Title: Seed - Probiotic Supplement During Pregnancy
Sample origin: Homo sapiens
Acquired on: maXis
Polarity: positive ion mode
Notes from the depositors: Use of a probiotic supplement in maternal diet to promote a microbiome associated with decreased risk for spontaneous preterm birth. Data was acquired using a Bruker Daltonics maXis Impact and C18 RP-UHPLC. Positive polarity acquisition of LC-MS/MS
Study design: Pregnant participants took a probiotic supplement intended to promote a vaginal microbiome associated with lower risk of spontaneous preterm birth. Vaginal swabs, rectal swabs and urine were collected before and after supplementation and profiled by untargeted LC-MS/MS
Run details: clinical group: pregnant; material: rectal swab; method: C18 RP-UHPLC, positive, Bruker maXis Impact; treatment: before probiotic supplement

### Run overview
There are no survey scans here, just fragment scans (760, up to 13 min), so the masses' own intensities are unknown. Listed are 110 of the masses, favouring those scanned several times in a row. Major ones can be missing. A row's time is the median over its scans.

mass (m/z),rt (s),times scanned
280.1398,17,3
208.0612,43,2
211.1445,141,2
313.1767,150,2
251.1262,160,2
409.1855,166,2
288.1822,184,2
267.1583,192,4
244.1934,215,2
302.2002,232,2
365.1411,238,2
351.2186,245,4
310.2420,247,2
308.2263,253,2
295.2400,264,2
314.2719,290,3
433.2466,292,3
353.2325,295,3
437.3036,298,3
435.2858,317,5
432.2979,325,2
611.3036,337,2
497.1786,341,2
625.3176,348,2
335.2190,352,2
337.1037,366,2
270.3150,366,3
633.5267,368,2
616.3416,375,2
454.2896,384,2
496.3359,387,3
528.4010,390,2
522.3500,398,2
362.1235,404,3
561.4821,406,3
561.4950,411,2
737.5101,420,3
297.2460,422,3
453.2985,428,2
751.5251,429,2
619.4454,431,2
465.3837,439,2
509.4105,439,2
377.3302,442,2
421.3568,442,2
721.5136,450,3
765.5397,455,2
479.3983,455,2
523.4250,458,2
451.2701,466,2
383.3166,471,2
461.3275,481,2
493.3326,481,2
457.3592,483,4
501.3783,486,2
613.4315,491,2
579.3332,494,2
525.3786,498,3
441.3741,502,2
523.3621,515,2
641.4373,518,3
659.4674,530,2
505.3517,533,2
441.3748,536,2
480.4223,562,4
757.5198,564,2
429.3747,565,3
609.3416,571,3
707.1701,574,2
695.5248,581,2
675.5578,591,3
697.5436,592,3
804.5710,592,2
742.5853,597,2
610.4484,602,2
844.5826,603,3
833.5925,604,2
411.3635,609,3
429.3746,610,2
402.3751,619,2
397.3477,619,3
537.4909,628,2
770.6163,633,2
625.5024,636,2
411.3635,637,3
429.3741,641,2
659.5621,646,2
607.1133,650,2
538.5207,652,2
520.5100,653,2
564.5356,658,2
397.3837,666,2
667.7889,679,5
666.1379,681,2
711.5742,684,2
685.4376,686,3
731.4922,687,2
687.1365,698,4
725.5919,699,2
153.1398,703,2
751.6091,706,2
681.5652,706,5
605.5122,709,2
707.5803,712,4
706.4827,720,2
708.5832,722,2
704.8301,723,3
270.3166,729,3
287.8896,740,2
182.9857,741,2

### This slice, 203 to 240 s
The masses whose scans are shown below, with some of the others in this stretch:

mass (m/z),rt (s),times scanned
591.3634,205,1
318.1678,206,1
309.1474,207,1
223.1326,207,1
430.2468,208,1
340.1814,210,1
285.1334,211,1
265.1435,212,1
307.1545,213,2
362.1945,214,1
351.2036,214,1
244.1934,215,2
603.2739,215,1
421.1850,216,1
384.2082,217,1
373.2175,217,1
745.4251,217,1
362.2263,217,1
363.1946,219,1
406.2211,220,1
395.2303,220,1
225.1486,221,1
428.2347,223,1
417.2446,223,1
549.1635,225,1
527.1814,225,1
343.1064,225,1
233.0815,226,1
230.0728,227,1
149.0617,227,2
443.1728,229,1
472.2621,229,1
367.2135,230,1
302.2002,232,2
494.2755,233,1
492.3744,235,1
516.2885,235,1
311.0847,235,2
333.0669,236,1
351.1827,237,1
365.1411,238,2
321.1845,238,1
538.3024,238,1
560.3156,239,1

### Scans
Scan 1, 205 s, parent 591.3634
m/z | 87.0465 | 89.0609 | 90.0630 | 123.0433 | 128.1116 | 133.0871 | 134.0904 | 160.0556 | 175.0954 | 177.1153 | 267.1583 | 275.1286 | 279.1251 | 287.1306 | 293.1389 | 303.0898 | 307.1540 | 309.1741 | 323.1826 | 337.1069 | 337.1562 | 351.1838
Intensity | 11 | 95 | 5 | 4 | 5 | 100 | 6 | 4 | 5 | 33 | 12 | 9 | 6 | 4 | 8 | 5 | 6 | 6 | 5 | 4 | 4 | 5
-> HO-PEG13-OH, OCCOCCOCCOCCOCCOCCOCCOCCOCCOCCOCCOCCOCCO; C26H54O14, [M+H]+. No standard was run.
Structure candidates for C26H54O14 [M+H]+, most likely first:
HO-PEG13-OH, OCCOCCOCCOCCOCCOCCOCCOCCOCCOCCOCCOCCOCCO 0.91
other 0.09
Fragment ions:
323.1826 C25H23+
307.1540 C17H23O5+
293.1389 C16H21O5+
287.1306 C17H19O4+
279.1251 C15H19O5+
275.1286 C16H19O4+
267.1583 C15H23O4+
175.0954 C8H15O4+
133.0871 C6H13O3+ (*CCOCCOCCO)
123.0433 C7H7O2+
89.0609 C4H9O2+ (*CCOCCO)

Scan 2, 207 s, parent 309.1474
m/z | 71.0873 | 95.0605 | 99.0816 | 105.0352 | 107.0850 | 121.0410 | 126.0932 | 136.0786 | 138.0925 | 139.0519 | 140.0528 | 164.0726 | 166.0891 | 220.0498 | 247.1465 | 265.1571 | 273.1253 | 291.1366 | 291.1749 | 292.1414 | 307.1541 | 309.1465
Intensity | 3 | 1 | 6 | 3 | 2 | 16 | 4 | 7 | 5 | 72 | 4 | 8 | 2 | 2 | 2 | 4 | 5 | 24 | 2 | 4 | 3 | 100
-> C15H21N2O5+; most likely C15H20N2O5 as [M+H]+. No structure assigned.
Fragment ions:
309.1465 C15H21N2O5+ precursor
291.1366 C15H19N2O4+ (H2O lost)
273.1253 C15H17N2O3+ (2 H2O lost)
265.1571 C14H21N2O3+ (CO2 lost)
139.0519 C6H7N2O2+
138.0925 C8H12NO+
126.0932 C7H12NO+
121.0410 C6H5N2O+
99.0816 C6H11O+

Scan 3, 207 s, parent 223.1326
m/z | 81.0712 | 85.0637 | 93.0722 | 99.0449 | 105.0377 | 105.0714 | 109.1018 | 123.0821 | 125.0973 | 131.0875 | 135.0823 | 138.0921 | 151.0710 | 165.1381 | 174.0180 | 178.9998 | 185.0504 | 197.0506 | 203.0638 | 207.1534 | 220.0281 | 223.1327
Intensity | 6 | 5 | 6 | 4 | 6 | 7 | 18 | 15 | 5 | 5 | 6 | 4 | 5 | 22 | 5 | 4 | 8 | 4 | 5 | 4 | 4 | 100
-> Tentative composition C13H19O3+. Possibly formed in the source.

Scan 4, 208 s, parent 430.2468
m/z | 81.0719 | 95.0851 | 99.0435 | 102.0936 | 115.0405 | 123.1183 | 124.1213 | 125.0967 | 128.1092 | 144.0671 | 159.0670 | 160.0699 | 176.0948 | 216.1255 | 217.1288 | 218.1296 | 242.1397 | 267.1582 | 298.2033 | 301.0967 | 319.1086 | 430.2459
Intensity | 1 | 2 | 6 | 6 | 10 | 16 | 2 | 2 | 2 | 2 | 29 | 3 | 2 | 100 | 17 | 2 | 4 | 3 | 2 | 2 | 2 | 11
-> Likely COC(=O)CCC(=O)OCCN1C(C)(C)CC(OC(=O)CCC(=O)OC)CC1(C)C (C21H35NO8, [M+H]+).
Structure candidates for C21H35NO8 [M+H]+, most likely first:
COC(=O)CCC(=O)OCCN1C(C)(C)CC(OC(=O)CCC(=O)OC)CC1(C)C 0.78
other 0.22
Fragment ions:
430.2459 C21H36NO8+ precursor
216.1255 C10H18NO4+
159.0670 C7H11O4+ (*CCOC(=O)CCC(=O)OC)
123.1183 C9H15+
115.0405 C5H7O3+ (*C(=O)CCC(=O)OC)
99.0435 C5H7O2+

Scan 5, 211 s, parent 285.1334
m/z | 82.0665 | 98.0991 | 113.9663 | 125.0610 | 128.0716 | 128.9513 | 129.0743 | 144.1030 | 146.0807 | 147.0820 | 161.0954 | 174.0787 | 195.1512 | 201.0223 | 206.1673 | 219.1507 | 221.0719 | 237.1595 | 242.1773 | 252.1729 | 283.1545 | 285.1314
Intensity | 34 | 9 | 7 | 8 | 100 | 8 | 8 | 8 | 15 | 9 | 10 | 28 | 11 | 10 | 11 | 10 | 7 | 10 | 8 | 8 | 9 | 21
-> The ion is C14H21O6+. A better scan would help confirm this. Some main peaks are unassigned, so the spectrum may be mixed.

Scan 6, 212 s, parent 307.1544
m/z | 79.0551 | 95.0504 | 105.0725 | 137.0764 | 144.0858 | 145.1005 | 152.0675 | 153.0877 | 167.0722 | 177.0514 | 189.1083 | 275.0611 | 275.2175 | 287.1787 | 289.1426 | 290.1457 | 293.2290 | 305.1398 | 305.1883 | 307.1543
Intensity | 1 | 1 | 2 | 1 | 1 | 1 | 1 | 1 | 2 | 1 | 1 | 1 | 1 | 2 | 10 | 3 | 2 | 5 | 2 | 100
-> Tentative composition C17H23O5+.

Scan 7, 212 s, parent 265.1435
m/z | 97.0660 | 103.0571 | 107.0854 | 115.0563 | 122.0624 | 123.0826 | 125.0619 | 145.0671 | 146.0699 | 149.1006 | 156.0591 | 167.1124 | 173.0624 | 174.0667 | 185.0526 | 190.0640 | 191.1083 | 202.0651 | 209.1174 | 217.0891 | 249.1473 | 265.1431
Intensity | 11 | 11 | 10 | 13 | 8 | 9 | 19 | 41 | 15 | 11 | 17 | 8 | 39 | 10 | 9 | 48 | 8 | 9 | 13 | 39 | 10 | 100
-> The ion is C15H21O4+. A better scan would help confirm this. Some main peaks are unassigned, so the spectrum may be mixed.

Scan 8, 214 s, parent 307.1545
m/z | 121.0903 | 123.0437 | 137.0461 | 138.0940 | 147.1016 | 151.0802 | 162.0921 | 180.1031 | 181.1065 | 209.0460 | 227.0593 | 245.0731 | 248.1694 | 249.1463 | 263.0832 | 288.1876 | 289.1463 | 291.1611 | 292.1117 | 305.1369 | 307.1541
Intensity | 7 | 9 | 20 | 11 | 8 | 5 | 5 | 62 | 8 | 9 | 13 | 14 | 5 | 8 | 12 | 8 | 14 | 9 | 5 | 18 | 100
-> Tentative composition C15H24NaO5+. A better scan would help confirm this.

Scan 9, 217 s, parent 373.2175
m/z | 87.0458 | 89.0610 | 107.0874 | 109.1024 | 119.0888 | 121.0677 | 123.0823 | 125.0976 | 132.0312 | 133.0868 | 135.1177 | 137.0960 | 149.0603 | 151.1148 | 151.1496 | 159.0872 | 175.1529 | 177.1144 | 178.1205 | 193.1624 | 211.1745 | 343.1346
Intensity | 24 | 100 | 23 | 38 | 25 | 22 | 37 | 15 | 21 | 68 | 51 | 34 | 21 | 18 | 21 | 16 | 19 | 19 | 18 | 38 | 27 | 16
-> By mass alone: 151.1496 C11H19+, 135.1177 C10H15+, 125.0976 C8H13O+, 123.0823 C8H11O+, 109.1024 C8H13+, 89.0610 C4H9O2+, 87.0458 C4H7O2+. Commonly read as 89.0610 (polyethylene glycol unit), though other structures fit.

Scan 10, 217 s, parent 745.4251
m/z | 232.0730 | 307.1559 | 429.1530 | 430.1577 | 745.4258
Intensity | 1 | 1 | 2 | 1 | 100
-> Tentative composition C32H66NaO17+. Another ion of the same compound would help confirm this.

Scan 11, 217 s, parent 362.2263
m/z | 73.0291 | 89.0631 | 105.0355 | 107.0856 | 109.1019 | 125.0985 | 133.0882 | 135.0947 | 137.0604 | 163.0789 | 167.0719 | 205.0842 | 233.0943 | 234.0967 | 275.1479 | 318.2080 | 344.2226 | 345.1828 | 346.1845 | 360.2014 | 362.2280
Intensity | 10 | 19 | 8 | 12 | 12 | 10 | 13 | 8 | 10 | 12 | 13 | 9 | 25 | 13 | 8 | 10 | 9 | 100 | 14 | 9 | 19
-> By mass alone: 109.1019 C8H13+, 73.0291 C3H5O2+.

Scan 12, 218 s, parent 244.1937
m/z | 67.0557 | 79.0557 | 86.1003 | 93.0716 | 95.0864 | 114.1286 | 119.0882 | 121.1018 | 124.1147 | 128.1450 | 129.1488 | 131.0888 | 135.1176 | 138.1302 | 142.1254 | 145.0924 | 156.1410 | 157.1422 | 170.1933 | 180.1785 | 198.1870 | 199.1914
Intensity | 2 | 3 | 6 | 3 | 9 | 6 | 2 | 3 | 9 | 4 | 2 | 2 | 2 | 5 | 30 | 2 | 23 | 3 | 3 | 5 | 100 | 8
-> C13H26NO3+; most likely C13H25NO3 as [M+H]+. No structure assigned. A better scan would help confirm this.
Fragment ions:
198.1870 C12H24NO+ (CH2O2 lost)
128.1450 C8H18N+
114.1286 C7H16N+
95.0864 C7H11+

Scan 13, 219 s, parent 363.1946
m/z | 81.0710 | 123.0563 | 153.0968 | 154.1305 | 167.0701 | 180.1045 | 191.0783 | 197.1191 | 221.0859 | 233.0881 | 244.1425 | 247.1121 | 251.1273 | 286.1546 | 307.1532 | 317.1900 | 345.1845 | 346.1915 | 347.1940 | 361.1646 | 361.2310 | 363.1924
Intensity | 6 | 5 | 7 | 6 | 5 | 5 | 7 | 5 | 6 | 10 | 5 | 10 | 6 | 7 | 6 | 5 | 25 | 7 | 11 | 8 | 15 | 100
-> Precursor loses H2O to 345.1845, CH2O2 to 317.1900. By mass alone: 81.0710 C6H9+.

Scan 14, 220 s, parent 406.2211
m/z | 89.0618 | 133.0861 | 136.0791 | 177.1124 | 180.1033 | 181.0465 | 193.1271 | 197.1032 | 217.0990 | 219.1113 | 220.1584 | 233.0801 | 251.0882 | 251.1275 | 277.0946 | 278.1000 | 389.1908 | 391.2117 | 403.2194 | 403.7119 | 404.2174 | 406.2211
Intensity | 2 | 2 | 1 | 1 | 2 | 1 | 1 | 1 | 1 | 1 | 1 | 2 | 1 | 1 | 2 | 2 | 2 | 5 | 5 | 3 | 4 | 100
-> Not annotated.

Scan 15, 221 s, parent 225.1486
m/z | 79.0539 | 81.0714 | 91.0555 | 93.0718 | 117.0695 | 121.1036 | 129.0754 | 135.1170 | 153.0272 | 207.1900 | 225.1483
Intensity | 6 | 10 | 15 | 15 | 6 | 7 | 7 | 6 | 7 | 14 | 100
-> Tentative composition C13H21O3+.

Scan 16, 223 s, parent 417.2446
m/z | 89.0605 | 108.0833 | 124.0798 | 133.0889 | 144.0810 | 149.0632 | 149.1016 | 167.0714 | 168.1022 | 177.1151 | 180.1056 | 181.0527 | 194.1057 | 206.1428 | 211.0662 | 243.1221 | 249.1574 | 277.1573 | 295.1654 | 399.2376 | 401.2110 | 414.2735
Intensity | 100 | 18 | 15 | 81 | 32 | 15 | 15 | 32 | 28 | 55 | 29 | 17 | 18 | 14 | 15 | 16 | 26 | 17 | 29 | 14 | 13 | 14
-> By mass alone: 89.0605 C4H9O2+. Commonly read as 89.0605 (polyethylene glycol unit), though other structures fit.

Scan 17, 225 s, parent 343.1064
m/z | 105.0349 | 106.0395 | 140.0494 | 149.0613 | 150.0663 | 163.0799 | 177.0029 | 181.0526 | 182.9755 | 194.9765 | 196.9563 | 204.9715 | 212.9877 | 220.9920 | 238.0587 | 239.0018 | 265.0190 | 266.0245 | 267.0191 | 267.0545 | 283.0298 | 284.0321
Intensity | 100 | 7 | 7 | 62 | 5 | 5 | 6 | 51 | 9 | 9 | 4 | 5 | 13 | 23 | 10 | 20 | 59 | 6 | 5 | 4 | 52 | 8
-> C15H19O9+; most likely C15H18O9 as [M+H]+. No structure assigned. Some main peaks are unassigned, so the spectrum may be mixed.

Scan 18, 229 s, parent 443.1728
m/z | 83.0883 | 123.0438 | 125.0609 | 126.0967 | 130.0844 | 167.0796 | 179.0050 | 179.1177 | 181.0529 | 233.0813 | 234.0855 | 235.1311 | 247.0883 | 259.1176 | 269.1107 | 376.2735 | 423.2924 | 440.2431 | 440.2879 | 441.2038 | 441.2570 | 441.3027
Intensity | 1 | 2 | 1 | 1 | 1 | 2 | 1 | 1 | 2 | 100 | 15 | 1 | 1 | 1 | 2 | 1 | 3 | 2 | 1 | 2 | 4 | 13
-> Tentatively 2-(2-Hydroxyethoxy)ethyl benzoate, O=C(OCCOCCO)c1ccccc1 (C11H14O4, [2M+Na]+). Another ion of the same compound would help confirm this.
Fragment ions:
233.0813 C13H13O4+

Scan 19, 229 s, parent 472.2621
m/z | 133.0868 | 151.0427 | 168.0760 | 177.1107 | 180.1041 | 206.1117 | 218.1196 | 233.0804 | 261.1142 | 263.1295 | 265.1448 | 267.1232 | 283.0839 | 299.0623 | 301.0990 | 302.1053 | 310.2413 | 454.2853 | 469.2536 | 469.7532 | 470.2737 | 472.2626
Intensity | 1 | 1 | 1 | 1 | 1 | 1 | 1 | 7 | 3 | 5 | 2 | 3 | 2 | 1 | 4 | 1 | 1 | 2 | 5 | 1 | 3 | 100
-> Not annotated.

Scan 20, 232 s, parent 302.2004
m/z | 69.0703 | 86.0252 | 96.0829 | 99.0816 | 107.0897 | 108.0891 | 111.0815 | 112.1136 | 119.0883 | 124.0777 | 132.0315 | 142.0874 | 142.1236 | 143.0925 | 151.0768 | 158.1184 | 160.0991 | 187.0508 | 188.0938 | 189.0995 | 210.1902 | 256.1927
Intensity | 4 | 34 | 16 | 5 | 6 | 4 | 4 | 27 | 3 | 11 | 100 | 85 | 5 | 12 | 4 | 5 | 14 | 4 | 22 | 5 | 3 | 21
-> Tentative composition C15H28NO5+.
Fragment ions:
256.1927 C14H26NO3+ (CH2O2 lost)
188.0938 C8H14NO4+
158.1184 C8H16NO2+
142.1236 C8H16NO+
142.0874 C7H12NO2+
112.1136 C7H14N+
111.0815 C7H11O+
99.0816 C6H11O+
86.0252 C3H4NO2+
69.0703 C5H9+

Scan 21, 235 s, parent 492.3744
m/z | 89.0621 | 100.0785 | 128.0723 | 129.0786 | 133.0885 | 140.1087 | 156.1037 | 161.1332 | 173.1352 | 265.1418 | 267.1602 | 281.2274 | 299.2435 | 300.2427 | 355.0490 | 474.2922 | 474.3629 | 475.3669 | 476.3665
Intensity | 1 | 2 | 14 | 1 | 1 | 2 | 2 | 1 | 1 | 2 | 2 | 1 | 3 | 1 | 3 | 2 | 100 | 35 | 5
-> C29H50NO5+; most likely C29H49NO5 as [M+H]+. No structure assigned. Class: Steroids and steroid derivatives.
Fragment ions:
474.3629 C29H48NO4+ (H2O lost)
128.0723 C6H10NO2+

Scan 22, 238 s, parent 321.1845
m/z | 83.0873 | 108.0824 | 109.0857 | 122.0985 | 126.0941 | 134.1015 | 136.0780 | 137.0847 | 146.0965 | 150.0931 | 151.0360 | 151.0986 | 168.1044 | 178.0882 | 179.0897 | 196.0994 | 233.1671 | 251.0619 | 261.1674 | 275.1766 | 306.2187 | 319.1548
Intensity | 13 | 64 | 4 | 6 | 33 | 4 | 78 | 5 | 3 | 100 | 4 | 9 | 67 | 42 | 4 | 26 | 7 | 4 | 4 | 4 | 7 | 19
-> Tentative composition C17H25N2O4+. A better scan would help confirm this. Some main peaks are unassigned, so the spectrum may be mixed.

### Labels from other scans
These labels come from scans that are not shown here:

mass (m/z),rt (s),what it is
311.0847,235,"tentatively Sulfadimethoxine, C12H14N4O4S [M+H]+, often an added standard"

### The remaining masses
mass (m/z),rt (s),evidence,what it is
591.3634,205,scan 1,"HO-PEG13-OH, C26H54O14 [M+H]+, usually a lab contaminant"
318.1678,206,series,"probably an ethoxylated polymer, one of a series with steps of C2H4O"
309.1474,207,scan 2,probably C15H20N2O5 [M+H]+
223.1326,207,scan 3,tentatively C13H19O3+
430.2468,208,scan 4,"likely COC(=O)CCC(=O)OCCN1C(C)(C)CC(OC(=O)CCC(=O)OC)CC1(C)C, C21H35NO8 [M+H]+, usually a lab contaminant"
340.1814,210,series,"probably an ethoxylated polymer, one of a series with steps of C2H4O"
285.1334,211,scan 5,probably C14H21O6+ (the spectrum may be mixed)
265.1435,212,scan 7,probably C15H21O4+ (the spectrum may be mixed)
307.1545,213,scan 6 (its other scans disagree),tentatively C17H23O5+
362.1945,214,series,"probably an ethoxylated polymer, one of a series with steps of C2H4O"
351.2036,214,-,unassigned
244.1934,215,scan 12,probably C13H25NO3 [M+H]+
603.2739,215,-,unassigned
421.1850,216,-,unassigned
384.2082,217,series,"probably an ethoxylated polymer, one of a series with steps of C2H4O"
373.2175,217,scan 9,unassigned
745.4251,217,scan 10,tentatively C32H66NaO17+
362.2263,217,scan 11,unassigned
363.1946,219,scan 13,unassigned
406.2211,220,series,"probably an ethoxylated polymer, one of a series with steps of C2H4O"
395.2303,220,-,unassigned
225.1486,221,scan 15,tentatively C13H21O3+
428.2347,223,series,"probably an ethoxylated polymer, one of a series with steps of C2H4O"
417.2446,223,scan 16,unassigned
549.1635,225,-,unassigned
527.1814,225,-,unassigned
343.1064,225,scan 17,probably C15H18O9 [M+H]+ (the spectrum may be mixed)
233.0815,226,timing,"probably [M+Na]+ of the molecule that gives 443.1728 (tentatively 2-(2-Hydroxyethoxy)ethyl benzoate), usually a lab contaminant"
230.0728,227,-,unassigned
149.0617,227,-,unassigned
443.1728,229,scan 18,"tentatively 2-(2-Hydroxyethoxy)ethyl benzoate, C11H14O4 [2M+Na]+, usually a lab contaminant"
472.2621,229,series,"probably an ethoxylated polymer, one of a series with steps of C2H4O"
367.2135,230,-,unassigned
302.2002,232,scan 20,tentatively C15H28NO5+
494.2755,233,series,"probably an ethoxylated polymer, one of a series with steps of C2H4O"
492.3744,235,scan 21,probably C29H49NO5 [M+H]+
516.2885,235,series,"probably an ethoxylated polymer, one of a series with steps of C2H4O"
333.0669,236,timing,"probably [M+Na]+ of the molecule that gives 311.0847 (tentatively Sulfadimethoxine), often an added standard"
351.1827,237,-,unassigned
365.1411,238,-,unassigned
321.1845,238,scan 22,tentatively C17H25N2O4+ (the spectrum may be mixed)
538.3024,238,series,"probably an ethoxylated polymer, one of a series with steps of C2H4O"
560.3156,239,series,"probably an ethoxylated polymer, one of a series with steps of C2H4O"

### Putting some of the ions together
- At 229 s, 2 masses probably come from one molecule, tentatively 2-(2-Hydroxyethoxy)ethyl benzoate (C11H14O4), usually a lab contaminant: 443.1728 [2M+Na]+ and 233.0815 [M+Na]+.
- At 235 s, 2 masses probably come from one molecule, tentatively Sulfadimethoxine (C12H14N4O4S), often an added standard: 311.0847 [M+H]+ and 333.0669 [M+Na]+.